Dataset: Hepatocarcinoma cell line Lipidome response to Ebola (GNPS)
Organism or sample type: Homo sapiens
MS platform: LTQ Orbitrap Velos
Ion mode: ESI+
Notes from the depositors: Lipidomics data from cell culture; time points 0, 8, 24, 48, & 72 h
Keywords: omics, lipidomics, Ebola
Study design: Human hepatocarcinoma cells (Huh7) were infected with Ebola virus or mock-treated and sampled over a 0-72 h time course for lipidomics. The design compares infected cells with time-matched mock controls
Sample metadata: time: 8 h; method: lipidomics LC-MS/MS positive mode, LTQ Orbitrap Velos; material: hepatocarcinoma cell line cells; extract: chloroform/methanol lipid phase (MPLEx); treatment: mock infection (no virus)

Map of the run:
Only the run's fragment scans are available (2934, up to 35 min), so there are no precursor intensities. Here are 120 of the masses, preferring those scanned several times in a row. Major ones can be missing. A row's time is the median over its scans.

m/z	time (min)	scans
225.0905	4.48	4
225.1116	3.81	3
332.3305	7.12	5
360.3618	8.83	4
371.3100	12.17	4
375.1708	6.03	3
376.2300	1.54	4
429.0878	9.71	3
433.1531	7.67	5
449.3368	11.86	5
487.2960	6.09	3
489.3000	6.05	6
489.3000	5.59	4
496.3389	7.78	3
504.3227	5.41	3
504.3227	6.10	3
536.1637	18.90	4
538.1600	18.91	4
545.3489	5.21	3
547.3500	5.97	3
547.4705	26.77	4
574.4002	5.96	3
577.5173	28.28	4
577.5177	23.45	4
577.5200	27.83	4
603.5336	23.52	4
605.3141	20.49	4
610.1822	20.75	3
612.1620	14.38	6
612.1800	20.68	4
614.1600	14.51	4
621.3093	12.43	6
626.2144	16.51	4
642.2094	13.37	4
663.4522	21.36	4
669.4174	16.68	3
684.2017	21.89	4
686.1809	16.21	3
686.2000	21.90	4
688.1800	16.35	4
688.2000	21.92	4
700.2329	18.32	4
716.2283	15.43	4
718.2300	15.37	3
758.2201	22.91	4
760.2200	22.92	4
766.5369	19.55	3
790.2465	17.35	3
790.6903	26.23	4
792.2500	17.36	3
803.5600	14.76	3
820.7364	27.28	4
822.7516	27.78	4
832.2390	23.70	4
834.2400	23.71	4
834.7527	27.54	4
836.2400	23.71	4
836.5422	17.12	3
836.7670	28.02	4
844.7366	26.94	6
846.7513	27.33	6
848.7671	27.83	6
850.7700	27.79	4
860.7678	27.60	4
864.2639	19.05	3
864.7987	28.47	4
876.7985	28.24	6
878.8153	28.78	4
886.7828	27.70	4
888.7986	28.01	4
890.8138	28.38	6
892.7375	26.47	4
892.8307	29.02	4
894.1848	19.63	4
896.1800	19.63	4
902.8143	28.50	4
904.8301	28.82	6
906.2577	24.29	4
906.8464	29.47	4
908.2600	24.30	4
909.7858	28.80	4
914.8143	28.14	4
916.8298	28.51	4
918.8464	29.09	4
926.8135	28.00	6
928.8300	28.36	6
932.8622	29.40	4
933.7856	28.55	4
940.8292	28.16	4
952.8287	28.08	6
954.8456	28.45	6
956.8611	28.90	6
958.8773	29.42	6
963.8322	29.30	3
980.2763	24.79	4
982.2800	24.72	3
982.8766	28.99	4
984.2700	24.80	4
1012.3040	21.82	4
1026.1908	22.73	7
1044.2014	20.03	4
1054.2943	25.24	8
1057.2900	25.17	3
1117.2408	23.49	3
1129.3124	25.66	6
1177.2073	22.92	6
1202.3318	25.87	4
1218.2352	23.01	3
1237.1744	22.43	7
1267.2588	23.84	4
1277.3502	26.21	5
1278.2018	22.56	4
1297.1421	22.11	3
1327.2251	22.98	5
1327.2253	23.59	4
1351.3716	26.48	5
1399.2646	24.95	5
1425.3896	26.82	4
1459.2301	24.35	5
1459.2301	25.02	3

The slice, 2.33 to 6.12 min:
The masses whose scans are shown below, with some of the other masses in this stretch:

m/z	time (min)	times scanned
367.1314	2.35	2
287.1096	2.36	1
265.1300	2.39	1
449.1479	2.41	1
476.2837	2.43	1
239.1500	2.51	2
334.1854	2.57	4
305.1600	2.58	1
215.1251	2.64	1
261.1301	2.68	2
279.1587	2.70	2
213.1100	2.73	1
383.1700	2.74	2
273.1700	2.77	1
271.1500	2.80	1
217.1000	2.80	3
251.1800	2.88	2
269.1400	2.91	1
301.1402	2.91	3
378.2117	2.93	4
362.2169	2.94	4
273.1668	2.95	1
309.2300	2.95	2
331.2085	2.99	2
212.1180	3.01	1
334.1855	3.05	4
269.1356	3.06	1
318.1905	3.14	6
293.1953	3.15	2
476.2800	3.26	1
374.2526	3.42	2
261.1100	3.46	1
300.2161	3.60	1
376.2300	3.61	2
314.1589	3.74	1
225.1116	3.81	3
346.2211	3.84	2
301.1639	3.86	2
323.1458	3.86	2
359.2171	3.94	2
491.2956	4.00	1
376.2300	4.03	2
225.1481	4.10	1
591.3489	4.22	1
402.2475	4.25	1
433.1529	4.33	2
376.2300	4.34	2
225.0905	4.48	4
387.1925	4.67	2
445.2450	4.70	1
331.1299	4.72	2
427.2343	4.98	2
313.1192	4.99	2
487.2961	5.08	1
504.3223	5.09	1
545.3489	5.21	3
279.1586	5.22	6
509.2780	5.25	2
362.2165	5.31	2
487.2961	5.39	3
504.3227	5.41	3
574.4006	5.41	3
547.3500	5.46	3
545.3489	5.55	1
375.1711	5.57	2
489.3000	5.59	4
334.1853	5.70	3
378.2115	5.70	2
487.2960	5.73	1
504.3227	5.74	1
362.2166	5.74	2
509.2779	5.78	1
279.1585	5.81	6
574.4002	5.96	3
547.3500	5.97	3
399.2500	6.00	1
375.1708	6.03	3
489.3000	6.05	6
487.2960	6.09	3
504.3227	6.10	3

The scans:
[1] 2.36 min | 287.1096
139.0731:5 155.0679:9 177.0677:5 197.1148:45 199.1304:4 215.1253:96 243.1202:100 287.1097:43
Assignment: Likely formula C11H20O7 ([M+Na]+, ion C11H20NaO7+). Class: Carboxylic acids and derivatives.
Fragment ions: 139.0731 C6H12NaO2+ (loss of C5H8O5); 155.0679 C6H12NaO3+ (loss of C5H8O4); 197.1148 C9H18NaO3+ (loss of C2H2O4); 215.1253 C9H20NaO4+ (loss of C2O3); 243.1202 C10H20NaO5+ (loss of CO2); 287.1097 C11H20NaO7+ (precursor)
Ranked candidates for C11H20O7 [M+Na]+: O=C(O)C(=O)OCCCOCCCOCCCO (in silico): 0.09; CC(O)COC(C)COC(C)COC(=O)C(=O)O (in silico): 0.07; none of these: 0.84

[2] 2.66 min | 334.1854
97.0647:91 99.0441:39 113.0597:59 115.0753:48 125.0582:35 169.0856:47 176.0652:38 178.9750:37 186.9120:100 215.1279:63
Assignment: Low-mass fragments fit 115.0753 C6H11O2+, 113.0597 C6H9O2+, 99.0441 C5H7O2+, 97.0647 C6H9O+. No confident formula. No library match.

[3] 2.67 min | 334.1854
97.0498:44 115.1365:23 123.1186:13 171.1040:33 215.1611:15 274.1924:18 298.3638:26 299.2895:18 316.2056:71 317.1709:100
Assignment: No confident formula. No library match.

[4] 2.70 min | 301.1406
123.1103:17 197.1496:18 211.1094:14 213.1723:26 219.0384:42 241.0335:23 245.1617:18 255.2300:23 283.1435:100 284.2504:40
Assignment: Best ion formula, uncertain: C16H22NaO4+. This scan alone may not settle the call. Much of the strong signal is not assigned to this ion.

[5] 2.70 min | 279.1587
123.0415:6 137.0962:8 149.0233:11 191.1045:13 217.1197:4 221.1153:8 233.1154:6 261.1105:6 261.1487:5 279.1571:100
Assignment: The ion is C16H23O4+. This scan alone may not settle the call.

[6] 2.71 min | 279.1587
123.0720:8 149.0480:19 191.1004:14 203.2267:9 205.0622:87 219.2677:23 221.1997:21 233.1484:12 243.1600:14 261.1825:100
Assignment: The ion is C16H23O4+. This scan alone may not settle the call. Much of the strong signal is not assigned to this ion.

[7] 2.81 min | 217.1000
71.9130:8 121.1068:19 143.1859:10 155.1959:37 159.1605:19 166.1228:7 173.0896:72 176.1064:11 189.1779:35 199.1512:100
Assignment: No confident formula. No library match.

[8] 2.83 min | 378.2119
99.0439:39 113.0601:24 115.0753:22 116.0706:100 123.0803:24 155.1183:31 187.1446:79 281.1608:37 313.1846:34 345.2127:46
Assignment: Best ion formula, uncertain: C17H32NO8+. This ion alone may not settle the call.

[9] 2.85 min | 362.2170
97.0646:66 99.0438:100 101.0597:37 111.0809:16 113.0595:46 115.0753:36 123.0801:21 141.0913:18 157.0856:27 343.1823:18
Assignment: Likely formula C17H28O7 ([M+NH4]+, ion C17H32NO7+).
Fragment ions: 97.0646 C6H9O+; 99.0438 C5H7O2+; 101.0597 C5H9O2+; 111.0809 C7H11O+; 113.0595 C6H9O2+; 115.0753 C6H11O2+; 123.0801 C8H11O+; 141.0913 C8H13O2+; 157.0856 C8H13O3+

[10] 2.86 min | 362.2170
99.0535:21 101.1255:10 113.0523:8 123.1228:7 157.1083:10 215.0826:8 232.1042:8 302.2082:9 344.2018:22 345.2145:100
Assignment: The ion is C17H32NO7+. This scan alone may not settle the call.

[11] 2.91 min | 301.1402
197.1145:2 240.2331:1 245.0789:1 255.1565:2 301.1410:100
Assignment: Best ion formula, uncertain: C16H22NaO4+.

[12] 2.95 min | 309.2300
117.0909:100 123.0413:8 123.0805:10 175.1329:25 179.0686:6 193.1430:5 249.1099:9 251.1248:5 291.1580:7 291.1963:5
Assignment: Low-mass fragments fit 117.0909 C6H13O2+. No confident formula. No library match.

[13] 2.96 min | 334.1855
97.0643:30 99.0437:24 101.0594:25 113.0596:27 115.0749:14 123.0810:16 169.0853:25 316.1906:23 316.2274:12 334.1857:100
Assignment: Best ion formula, uncertain: C15H28NO7+. This scan alone may not settle the call.
Fragment ions: 97.0643 C6H9O+; 99.0437 C5H7O2+; 101.0594 C5H9O2+; 113.0596 C6H9O2+; 115.0749 C6H11O2+; 123.0810 C8H11O+; 169.0853 C9H13O3+ (loss of C6H15NO4); 334.1857 C15H28NO7+ (precursor)

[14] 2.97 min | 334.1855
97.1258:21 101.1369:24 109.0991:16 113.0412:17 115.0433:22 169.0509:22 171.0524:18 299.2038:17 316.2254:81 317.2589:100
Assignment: Best ion formula, uncertain: C15H28NO7+. This scan alone may not settle the call. Much of the strong signal is not assigned to this ion.

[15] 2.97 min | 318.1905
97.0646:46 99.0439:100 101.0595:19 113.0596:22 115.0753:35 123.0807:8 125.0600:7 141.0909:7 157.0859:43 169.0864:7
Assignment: Likely formula C15H24O6 ([M+NH4]+, ion C15H28NO6+).
Fragment ions: 97.0646 C6H9O+; 99.0439 C5H7O2+; 101.0595 C5H9O2+; 113.0596 C6H9O2+; 115.0753 C6H11O2+; 123.0807 C8H11O+ (loss of C7H17NO5); 125.0600 C7H9O2+ (loss of C8H19NO4); 141.0909 C8H13O2+ (loss of C7H15NO4); 157.0859 C8H13O3+ (loss of C7H15NO3); 169.0864 C9H13O3+ (loss of C6H15NO3)
Ranked candidates for C15H24O6 [M+NH4]+: CC=COC1C(C2COC(C)(C)O2)OC2OC(C)(C)OC21: 0.11; none of these: 0.89

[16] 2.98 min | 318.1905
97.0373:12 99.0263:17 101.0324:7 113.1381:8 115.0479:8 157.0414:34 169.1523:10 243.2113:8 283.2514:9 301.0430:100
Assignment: The ion is C15H28NO6+. This scan alone may not settle the call. Much of the strong signal is not assigned to this ion.

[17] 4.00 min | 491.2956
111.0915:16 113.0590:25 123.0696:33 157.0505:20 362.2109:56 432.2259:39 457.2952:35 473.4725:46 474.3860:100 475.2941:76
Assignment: Low-mass fragments fit 157.0505 C8H5N4+, 111.0915 C6H11N2+. No confident formula. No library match.

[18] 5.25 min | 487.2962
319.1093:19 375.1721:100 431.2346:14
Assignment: Tentatively CC(C)(C)c1cc2c(c(C(C)(C)C)c1)OP(=O)(O)Oc1c(cc(C(C)(C)C)cc1C(C)(C)C)C2 (C29H43O4P, [M+H]+). Class: Organic phosphoric acids and derivatives.
Fragment ions: 319.1093 C17H20O4P+ (loss of C12H24); 375.1721 C21H28O4P+ (loss of C8H16); 431.2346 C25H36O4P+ (loss of C4H8)
Ranked candidates for C29H43O4P [M+H]+: CC(C)(C)c1cc2c(c(C(C)(C)C)c1)OP(=O)(O)Oc1c(cc(C(C)(C)C)cc1C(C)(C)C)C2: 0.54; CC(C)(C)c1ccc2c(C(C)(C)C)c1Cc1c(C(C)(C)C)ccc(c1C(C)(C)C)OP(=O)(O)O2: 0.04; COP1(=O)Oc2c(cc(C(C)(C)C)cc2C(C)(C)C)-c2cc(C(C)(C)C)cc(C(C)(C)C)c2O1: 0.04; CC(C)(C)c1cc2c(c(C(C)(C)C)c1)Cc1c(cc(C(C)(C)C)cc1C(C)(C)C)OP(=O)(O)O2: 0.04; none of these: 0.34

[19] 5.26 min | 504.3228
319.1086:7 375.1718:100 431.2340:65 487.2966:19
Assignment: Elutes with scan 18, and the two masses fit one molecule, C29H43O4P, as [M+H]+ there and [M+NH4]+ here. That would make the ion C29H47NO4P+.
Fragment ions: 319.1086 C17H20O4P+ (loss of C12H27N); 375.1718 C21H28O4P+ (loss of C8H19N); 431.2340 C25H36O4P+ (loss of C4H11N); 487.2966 C29H44O4P+ (loss of NH3)
Ranked candidates for C29H43O4P [M+NH4]+: CC(C)(C)c1cc2c(c(C(C)(C)C)c1)OP(=O)(O)Oc1c(cc(C(C)(C)C)cc1C(C)(C)C)C2: 0.47; none of these: 0.53

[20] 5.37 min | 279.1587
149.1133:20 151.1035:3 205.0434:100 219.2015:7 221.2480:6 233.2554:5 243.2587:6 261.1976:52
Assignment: The ion is C16H23O4+. This scan alone may not settle the call. Much of the strong signal is not assigned to this ion.

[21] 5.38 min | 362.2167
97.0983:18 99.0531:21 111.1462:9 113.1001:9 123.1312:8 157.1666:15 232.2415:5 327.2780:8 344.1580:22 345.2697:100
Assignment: The ion is C17H32NO7+. This scan alone may not settle the call. Much of the strong signal is not assigned to this ion.

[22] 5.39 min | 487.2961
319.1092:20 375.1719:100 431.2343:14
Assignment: Tentatively CC(C)(C)c1cc2c(c(C(C)(C)C)c1)OP(=O)(O)Oc1c(cc(C(C)(C)C)cc1C(C)(C)C)C2 (C29H43O4P, [M+H]+). Class: Organic phosphoric acids and derivatives.
Fragment ions: 319.1092 C17H20O4P+ (loss of C12H24); 375.1719 C21H28O4P+ (loss of C8H16); 431.2343 C25H36O4P+ (loss of C4H8)
Ranked candidates for C29H43O4P [M+H]+: CC(C)(C)c1cc2c(c(C(C)(C)C)c1)OP(=O)(O)Oc1c(cc(C(C)(C)C)cc1C(C)(C)C)C2: 0.54; CC(C)(C)c1ccc2c(C(C)(C)C)c1Cc1c(C(C)(C)C)ccc(c1C(C)(C)C)OP(=O)(O)O2: 0.04; COP1(=O)Oc2c(cc(C(C)(C)C)cc2C(C)(C)C)-c2cc(C(C)(C)C)cc(C(C)(C)C)c2O1: 0.04; CC(C)(C)c1cc2c(c(C(C)(C)C)c1)Cc1c(cc(C(C)(C)C)cc1C(C)(C)C)OP(=O)(O)O2: 0.04; none of these: 0.34

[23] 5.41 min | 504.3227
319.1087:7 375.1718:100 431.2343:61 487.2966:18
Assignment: Comes out with scan 18, and together they fit one molecule, C29H43O4P, as [M+H]+ there and [M+NH4]+ here. The ion is then C29H47NO4P+.
Fragment ions: 319.1087 C17H20O4P+ (loss of C12H27N); 375.1718 C21H28O4P+ (loss of C8H19N); 431.2343 C25H36O4P+ (loss of C4H11N); 487.2966 C29H44O4P+ (loss of NH3)
Ranked candidates for C29H43O4P [M+NH4]+: CC(C)(C)c1cc2c(c(C(C)(C)C)c1)OP(=O)(O)Oc1c(cc(C(C)(C)C)cc1C(C)(C)C)C2: 0.47; none of these: 0.53

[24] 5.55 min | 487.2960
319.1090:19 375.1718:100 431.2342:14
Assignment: Tentatively CC(C)(C)c1cc2c(c(C(C)(C)C)c1)OP(=O)(O)Oc1c(cc(C(C)(C)C)cc1C(C)(C)C)C2 (C29H43O4P, [M+H]+). Class: Organic phosphoric acids and derivatives.
Fragment ions: 319.1090 C17H20O4P+ (loss of C12H24); 375.1718 C21H28O4P+ (loss of C8H16); 431.2342 C25H36O4P+ (loss of C4H8)
Ranked candidates for C29H43O4P [M+H]+: CC(C)(C)c1cc2c(c(C(C)(C)C)c1)OP(=O)(O)Oc1c(cc(C(C)(C)C)cc1C(C)(C)C)C2: 0.54; CC(C)(C)c1ccc2c(C(C)(C)C)c1Cc1c(C(C)(C)C)ccc(c1C(C)(C)C)OP(=O)(O)O2: 0.04; COP1(=O)Oc2c(cc(C(C)(C)C)cc2C(C)(C)C)-c2cc(C(C)(C)C)cc(C(C)(C)C)c2O1: 0.04; CC(C)(C)c1cc2c(c(C(C)(C)C)c1)Cc1c(cc(C(C)(C)C)cc1C(C)(C)C)OP(=O)(O)O2: 0.04; none of these: 0.34

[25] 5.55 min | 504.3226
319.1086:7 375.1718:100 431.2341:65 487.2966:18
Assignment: This mass peaks at the same time as that of scan 18, and the two masses fit one molecule, C29H43O4P, as [M+H]+ there and [M+NH4]+ here. So this ion is probably C29H47NO4P+.
Fragment ions: 319.1086 C17H20O4P+ (loss of C12H27N); 375.1718 C21H28O4P+ (loss of C8H19N); 431.2341 C25H36O4P+ (loss of C4H11N); 487.2966 C29H44O4P+ (loss of NH3)
Ranked candidates for C29H43O4P [M+NH4]+: CC(C)(C)c1cc2c(c(C(C)(C)C)c1)OP(=O)(O)Oc1c(cc(C(C)(C)C)cc1C(C)(C)C)C2: 0.47; none of these: 0.53

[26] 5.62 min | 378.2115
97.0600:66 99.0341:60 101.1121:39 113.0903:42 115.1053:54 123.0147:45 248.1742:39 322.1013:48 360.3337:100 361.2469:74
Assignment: No confident formula. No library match.

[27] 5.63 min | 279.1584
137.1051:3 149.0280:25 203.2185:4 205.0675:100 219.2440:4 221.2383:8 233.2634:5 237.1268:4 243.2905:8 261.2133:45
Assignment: Best ion formula, uncertain: C16H23O4+. This scan alone may not settle the call. Much of the strong signal is not assigned to this ion.

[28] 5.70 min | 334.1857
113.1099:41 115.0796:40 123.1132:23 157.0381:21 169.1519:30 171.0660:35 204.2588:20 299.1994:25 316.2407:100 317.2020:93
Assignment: No confident formula. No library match.

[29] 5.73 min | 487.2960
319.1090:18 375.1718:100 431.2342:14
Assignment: Tentatively CC(C)(C)c1cc2c(c(C(C)(C)C)c1)OP(=O)(O)Oc1c(cc(C(C)(C)C)cc1C(C)(C)C)C2 (C29H43O4P, [M+H]+).
Fragment ions: 319.1090 C17H20O4P+ (loss of C12H24); 375.1718 C21H28O4P+ (loss of C8H16); 431.2342 C25H36O4P+ (loss of C4H8)
Ranked candidates for C29H43O4P [M+H]+: CC(C)(C)c1cc2c(c(C(C)(C)C)c1)OP(=O)(O)Oc1c(cc(C(C)(C)C)cc1C(C)(C)C)C2: 0.54; CC(C)(C)c1ccc2c(C(C)(C)C)c1Cc1c(C(C)(C)C)ccc(c1C(C)(C)C)OP(=O)(O)O2: 0.04; COP1(=O)Oc2c(cc(C(C)(C)C)cc2C(C)(C)C)-c2cc(C(C)(C)C)cc(C(C)(C)C)c2O1: 0.04; CC(C)(C)c1cc2c(c(C(C)(C)C)c1)Cc1c(cc(C(C)(C)C)cc1C(C)(C)C)OP(=O)(O)O2: 0.04; none of these: 0.34

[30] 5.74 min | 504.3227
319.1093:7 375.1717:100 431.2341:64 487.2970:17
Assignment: Comes out with scan 29, and the two masses fit one molecule, C29H43O4P, as [M+H]+ there and [M+NH4]+ here. That would make the ion C29H47NO4P+.
Fragment ions: 319.1093 C17H20O4P+ (loss of C12H27N); 375.1717 C21H28O4P+ (loss of C8H19N); 431.2341 C25H36O4P+ (loss of C4H11N); 487.2970 C29H44O4P+ (loss of NH3)
Ranked candidates for C29H43O4P [M+NH4]+: CC(C)(C)c1cc2c(c(C(C)(C)C)c1)OP(=O)(O)Oc1c(cc(C(C)(C)C)cc1C(C)(C)C)C2: 0.47; none of these: 0.53

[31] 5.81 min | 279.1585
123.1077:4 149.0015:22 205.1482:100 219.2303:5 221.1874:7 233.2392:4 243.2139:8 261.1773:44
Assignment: Best ion formula, uncertain: C16H23O4+. Much of the strong signal is not assigned to this ion.

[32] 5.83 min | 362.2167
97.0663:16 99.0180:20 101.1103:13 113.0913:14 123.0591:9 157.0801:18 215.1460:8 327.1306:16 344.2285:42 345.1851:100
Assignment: The ion is C17H32NO7+. This scan alone may not settle the call. Much of the strong signal is not assigned to this ion.

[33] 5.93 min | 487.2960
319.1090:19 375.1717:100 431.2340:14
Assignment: Tentatively CC(C)(C)c1cc2c(c(C(C)(C)C)c1)OP(=O)(O)Oc1c(cc(C(C)(C)C)cc1C(C)(C)C)C2 (C29H43O4P, [M+H]+). Class: Organic phosphoric acids and derivatives.
Fragment ions: 319.1090 C17H20O4P+ (loss of C12H24); 375.1717 C21H28O4P+ (loss of C8H16); 431.2340 C25H36O4P+ (loss of C4H8)
Ranked candidates for C29H43O4P [M+H]+: CC(C)(C)c1cc2c(c(C(C)(C)C)c1)OP(=O)(O)Oc1c(cc(C(C)(C)C)cc1C(C)(C)C)C2: 0.54; CC(C)(C)c1ccc2c(C(C)(C)C)c1Cc1c(C(C)(C)C)ccc(c1C(C)(C)C)OP(=O)(O)O2: 0.04; COP1(=O)Oc2c(cc(C(C)(C)C)cc2C(C)(C)C)-c2cc(C(C)(C)C)cc(C(C)(C)C)c2O1: 0.04; CC(C)(C)c1cc2c(c(C(C)(C)C)c1)Cc1c(cc(C(C)(C)C)cc1C(C)(C)C)OP(=O)(O)O2: 0.04; none of these: 0.34

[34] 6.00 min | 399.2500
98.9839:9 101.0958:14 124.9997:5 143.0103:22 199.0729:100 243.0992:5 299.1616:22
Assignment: Tri(butoxyethyl)phosphate, C18H39O7P, [M+H]+, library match (level 2). SMILES O(CCOCCCC)P(=O)(OCCOCCCC)OCCOCCCC. Class: Organic phosphoric acids and derivatives.
Fragment ions: 98.9839 H4O4P+; 101.0958 C6H13O+ from *CCOCCCC; 124.9997 C2H6O4P+; 143.0103 C2H8O5P+; 199.0729 C6H16O5P+; 243.0992 C8H20O6P+ (loss of C10H20O); 299.1616 C12H28O6P+ from *OP(=O)(OCCOCCCC)OCCOCCCC

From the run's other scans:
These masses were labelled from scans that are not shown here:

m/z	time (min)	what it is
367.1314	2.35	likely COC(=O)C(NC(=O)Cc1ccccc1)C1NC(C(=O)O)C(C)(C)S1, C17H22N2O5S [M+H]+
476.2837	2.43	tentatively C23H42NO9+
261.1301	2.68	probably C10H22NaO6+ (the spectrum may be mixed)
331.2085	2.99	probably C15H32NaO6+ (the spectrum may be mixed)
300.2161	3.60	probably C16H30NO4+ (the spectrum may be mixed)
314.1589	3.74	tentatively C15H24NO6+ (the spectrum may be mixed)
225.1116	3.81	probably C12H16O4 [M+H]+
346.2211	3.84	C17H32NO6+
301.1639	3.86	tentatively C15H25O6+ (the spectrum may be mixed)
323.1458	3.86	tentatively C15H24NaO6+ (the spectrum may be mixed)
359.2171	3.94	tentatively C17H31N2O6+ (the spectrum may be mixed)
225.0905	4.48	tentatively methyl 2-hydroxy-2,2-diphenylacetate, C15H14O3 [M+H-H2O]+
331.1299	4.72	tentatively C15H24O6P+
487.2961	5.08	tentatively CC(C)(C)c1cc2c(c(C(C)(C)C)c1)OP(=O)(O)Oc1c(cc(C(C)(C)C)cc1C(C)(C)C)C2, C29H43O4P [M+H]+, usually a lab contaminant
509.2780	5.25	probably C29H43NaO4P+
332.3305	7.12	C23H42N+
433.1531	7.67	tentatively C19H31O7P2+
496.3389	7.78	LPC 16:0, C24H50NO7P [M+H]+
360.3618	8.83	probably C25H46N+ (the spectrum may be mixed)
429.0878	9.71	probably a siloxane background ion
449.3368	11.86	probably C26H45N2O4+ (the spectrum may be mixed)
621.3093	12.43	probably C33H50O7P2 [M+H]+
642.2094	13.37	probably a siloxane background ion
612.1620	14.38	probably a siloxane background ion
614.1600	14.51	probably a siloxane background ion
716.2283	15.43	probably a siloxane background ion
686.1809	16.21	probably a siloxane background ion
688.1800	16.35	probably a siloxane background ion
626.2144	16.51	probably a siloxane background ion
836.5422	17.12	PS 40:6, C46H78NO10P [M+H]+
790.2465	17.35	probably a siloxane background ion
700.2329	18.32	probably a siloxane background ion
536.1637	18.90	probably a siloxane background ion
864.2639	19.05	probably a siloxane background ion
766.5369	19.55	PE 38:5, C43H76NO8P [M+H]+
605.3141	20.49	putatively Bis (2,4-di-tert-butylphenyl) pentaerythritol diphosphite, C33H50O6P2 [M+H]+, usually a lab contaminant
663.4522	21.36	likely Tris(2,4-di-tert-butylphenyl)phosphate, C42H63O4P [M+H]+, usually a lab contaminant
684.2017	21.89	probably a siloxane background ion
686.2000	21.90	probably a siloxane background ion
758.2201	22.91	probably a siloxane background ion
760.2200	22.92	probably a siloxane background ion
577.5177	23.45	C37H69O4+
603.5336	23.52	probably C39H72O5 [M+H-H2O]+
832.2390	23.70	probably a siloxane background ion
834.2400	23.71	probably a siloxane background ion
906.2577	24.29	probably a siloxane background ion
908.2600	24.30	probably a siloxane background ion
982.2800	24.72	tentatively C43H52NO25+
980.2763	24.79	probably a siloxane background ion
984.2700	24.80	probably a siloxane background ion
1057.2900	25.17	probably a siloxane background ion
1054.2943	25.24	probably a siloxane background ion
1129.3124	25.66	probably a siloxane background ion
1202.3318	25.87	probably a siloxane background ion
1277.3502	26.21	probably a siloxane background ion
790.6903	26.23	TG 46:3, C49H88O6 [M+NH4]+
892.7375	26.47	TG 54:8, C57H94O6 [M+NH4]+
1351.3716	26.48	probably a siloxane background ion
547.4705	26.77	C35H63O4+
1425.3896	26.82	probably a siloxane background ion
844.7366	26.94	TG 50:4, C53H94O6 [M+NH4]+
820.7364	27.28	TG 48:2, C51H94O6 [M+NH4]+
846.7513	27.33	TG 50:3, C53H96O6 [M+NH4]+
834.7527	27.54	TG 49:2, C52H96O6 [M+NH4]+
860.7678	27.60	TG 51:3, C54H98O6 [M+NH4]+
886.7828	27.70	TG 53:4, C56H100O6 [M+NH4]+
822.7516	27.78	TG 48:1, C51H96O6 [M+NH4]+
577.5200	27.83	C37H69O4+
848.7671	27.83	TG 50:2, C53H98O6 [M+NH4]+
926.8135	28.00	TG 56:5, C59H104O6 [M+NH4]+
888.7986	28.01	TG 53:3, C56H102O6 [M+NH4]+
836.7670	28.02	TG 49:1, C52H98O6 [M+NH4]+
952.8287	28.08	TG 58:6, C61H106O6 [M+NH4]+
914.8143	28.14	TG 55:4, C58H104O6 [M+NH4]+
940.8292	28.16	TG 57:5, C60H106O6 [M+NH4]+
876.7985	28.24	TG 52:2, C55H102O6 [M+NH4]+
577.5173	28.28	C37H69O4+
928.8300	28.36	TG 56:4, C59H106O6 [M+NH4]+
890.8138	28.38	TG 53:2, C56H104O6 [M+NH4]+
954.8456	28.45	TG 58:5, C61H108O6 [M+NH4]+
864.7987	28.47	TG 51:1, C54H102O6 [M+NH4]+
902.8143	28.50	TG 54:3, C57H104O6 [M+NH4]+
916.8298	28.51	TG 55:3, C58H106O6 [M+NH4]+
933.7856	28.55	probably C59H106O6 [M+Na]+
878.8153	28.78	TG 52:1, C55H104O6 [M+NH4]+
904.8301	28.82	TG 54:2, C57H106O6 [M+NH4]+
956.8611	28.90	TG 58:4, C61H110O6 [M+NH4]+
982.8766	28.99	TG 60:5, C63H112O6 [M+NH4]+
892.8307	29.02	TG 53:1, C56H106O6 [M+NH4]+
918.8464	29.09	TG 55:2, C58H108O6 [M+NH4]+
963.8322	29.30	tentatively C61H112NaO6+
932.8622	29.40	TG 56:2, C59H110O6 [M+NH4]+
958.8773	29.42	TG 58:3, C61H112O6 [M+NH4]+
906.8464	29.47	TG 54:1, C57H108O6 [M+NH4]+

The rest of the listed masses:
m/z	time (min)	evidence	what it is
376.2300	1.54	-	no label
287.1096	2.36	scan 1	probably C11H20O7 [M+Na]+
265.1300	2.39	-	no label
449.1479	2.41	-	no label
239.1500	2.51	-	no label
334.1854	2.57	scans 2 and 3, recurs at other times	no label (perhaps background, or a peak's tail)
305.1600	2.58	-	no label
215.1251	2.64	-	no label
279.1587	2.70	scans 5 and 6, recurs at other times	probably C16H23O4+ (perhaps background, or a peak's tail)
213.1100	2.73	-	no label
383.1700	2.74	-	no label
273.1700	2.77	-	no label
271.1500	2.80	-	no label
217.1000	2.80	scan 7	no label
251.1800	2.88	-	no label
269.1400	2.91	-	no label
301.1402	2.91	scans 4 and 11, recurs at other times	tentatively C16H22NaO4+ (the spectrum may be mixed) (perhaps background, or a peak's tail)
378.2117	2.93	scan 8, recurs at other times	tentatively C17H32NO8+ (perhaps background, or a peak's tail)
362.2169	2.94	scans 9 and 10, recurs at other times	probably C17H28O7 [M+NH4]+ (perhaps background, or a peak's tail)
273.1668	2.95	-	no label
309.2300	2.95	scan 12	no label
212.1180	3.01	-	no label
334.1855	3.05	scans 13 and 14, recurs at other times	tentatively C15H28NO7+ (perhaps background, or a peak's tail)
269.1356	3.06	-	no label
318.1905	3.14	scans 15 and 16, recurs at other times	probably C15H24O6 [M+NH4]+ (perhaps background, or a peak's tail)
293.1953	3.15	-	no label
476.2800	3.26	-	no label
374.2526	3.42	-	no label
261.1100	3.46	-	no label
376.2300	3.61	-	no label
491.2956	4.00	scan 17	no label
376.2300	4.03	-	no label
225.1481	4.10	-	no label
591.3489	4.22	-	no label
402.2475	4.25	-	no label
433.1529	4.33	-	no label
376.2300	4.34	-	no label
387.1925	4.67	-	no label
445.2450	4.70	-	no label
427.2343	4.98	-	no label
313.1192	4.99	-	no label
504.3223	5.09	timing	probably [M+NH4]+ of the molecule that gives 487.2961 (C29H43O4P), usually a lab contaminant
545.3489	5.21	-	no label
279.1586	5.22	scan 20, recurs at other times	probably C16H23O4+ (the spectrum may be mixed) (perhaps background, or a peak's tail)
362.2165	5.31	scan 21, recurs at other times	probably C17H32NO7+ (the spectrum may be mixed) (perhaps background, or a peak's tail)
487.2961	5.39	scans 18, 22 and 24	tentatively CC(C)(C)c1cc2c(c(C(C)(C)C)c1)OP(=O)(O)Oc1c(cc(C(C)(C)C)cc1C(C)(C)C)C2, C29H43O4P [M+H]+, usually a lab contaminant
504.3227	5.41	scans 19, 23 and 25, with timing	probably [M+NH4]+ of the molecule that gives 487.2961 (C29H43O4P), usually a lab contaminant
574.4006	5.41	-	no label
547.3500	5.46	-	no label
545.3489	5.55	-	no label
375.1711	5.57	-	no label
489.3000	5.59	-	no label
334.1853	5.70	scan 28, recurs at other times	no label (perhaps background, or a peak's tail)
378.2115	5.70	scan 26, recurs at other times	no label (perhaps background, or a peak's tail)
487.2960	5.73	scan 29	tentatively CC(C)(C)c1cc2c(c(C(C)(C)C)c1)OP(=O)(O)Oc1c(cc(C(C)(C)C)cc1C(C)(C)C)C2, C29H43O4P [M+H]+, usually a lab contaminant
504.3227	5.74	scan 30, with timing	probably [M+NH4]+ of the molecule that gives 487.2960 (C29H43O4P), usually a lab contaminant
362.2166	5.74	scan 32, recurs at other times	probably C17H32NO7+ (the spectrum may be mixed) (perhaps background, or a peak's tail)
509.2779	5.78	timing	probably [M+Na]+ of the molecule that gives 487.2960 (C29H43O4P), usually a lab contaminant
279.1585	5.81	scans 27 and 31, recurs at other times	tentatively C16H23O4+ (the spectrum may be mixed) (perhaps background, or a peak's tail)
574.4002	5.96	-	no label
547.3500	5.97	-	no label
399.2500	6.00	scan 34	putatively Tri(butoxyethyl)phosphate, C18H39O7P [M+H]+, usually a lab contaminant
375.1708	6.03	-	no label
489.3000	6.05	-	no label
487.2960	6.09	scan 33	tentatively CC(C)(C)c1cc2c(c(C(C)(C)C)c1)OP(=O)(O)Oc1c(cc(C(C)(C)C)cc1C(C)(C)C)C2, C29H43O4P [M+H]+, usually a lab contaminant
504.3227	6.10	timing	probably [M+NH4]+ of the molecule that gives 487.2960 (C29H43O4P), usually a lab contaminant
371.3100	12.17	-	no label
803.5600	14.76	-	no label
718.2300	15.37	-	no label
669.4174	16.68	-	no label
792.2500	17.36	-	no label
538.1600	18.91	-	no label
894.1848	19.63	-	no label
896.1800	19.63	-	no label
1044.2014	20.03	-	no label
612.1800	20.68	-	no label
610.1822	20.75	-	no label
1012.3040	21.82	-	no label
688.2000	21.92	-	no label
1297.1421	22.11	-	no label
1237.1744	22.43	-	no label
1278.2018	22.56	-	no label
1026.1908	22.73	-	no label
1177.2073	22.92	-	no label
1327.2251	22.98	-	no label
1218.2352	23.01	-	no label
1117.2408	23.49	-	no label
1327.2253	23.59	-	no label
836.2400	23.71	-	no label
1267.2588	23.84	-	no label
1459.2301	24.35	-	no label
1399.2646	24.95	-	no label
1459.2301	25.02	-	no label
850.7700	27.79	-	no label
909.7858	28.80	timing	probably [M+Na]+ of the molecule that gives 904.8301 (TG 54:2)

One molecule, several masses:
- At 5.08 min, 2 masses probably come from one molecule, tentatively CC(C)(C)c1cc2c(c(C(C)(C)C)c1)OP(=O)(O)Oc1c(cc(C(C)(C)C)cc1C(C)(C)C)C2 (C29H43O4P), usually a lab contaminant: 487.2961 [M+H]+ and 504.3223 [M+NH4]+.
- At 5.39 min, 2 masses probably come from one molecule, tentatively CC(C)(C)c1cc2c(c(C(C)(C)C)c1)OP(=O)(O)Oc1c(cc(C(C)(C)C)cc1C(C)(C)C)C2 (C29H43O4P), usually a lab contaminant: 487.2961 [M+H]+ and 504.3227 [M+NH4]+.
- At 5.73 min, 3 masses probably come from one molecule, tentatively CC(C)(C)c1cc2c(c(C(C)(C)C)c1)OP(=O)(O)Oc1c(cc(C(C)(C)C)cc1C(C)(C)C)C2 (C29H43O4P), usually a lab contaminant: 487.2960 [M+H]+, 509.2779 [M+Na]+ and 504.3227 [M+NH4]+.
- At 6.09 min, 2 masses probably come from one molecule, tentatively CC(C)(C)c1cc2c(c(C(C)(C)C)c1)OP(=O)(O)Oc1c(cc(C(C)(C)C)cc1C(C)(C)C)C2 (C29H43O4P), usually a lab contaminant: 487.2960 [M+H]+ and 504.3227 [M+NH4]+.
- At 28.82 min, 2 masses probably come from one molecule, TG 54:2 (C57H106O6): 904.8301 [M+NH4]+ and 909.7858 [M+Na]+.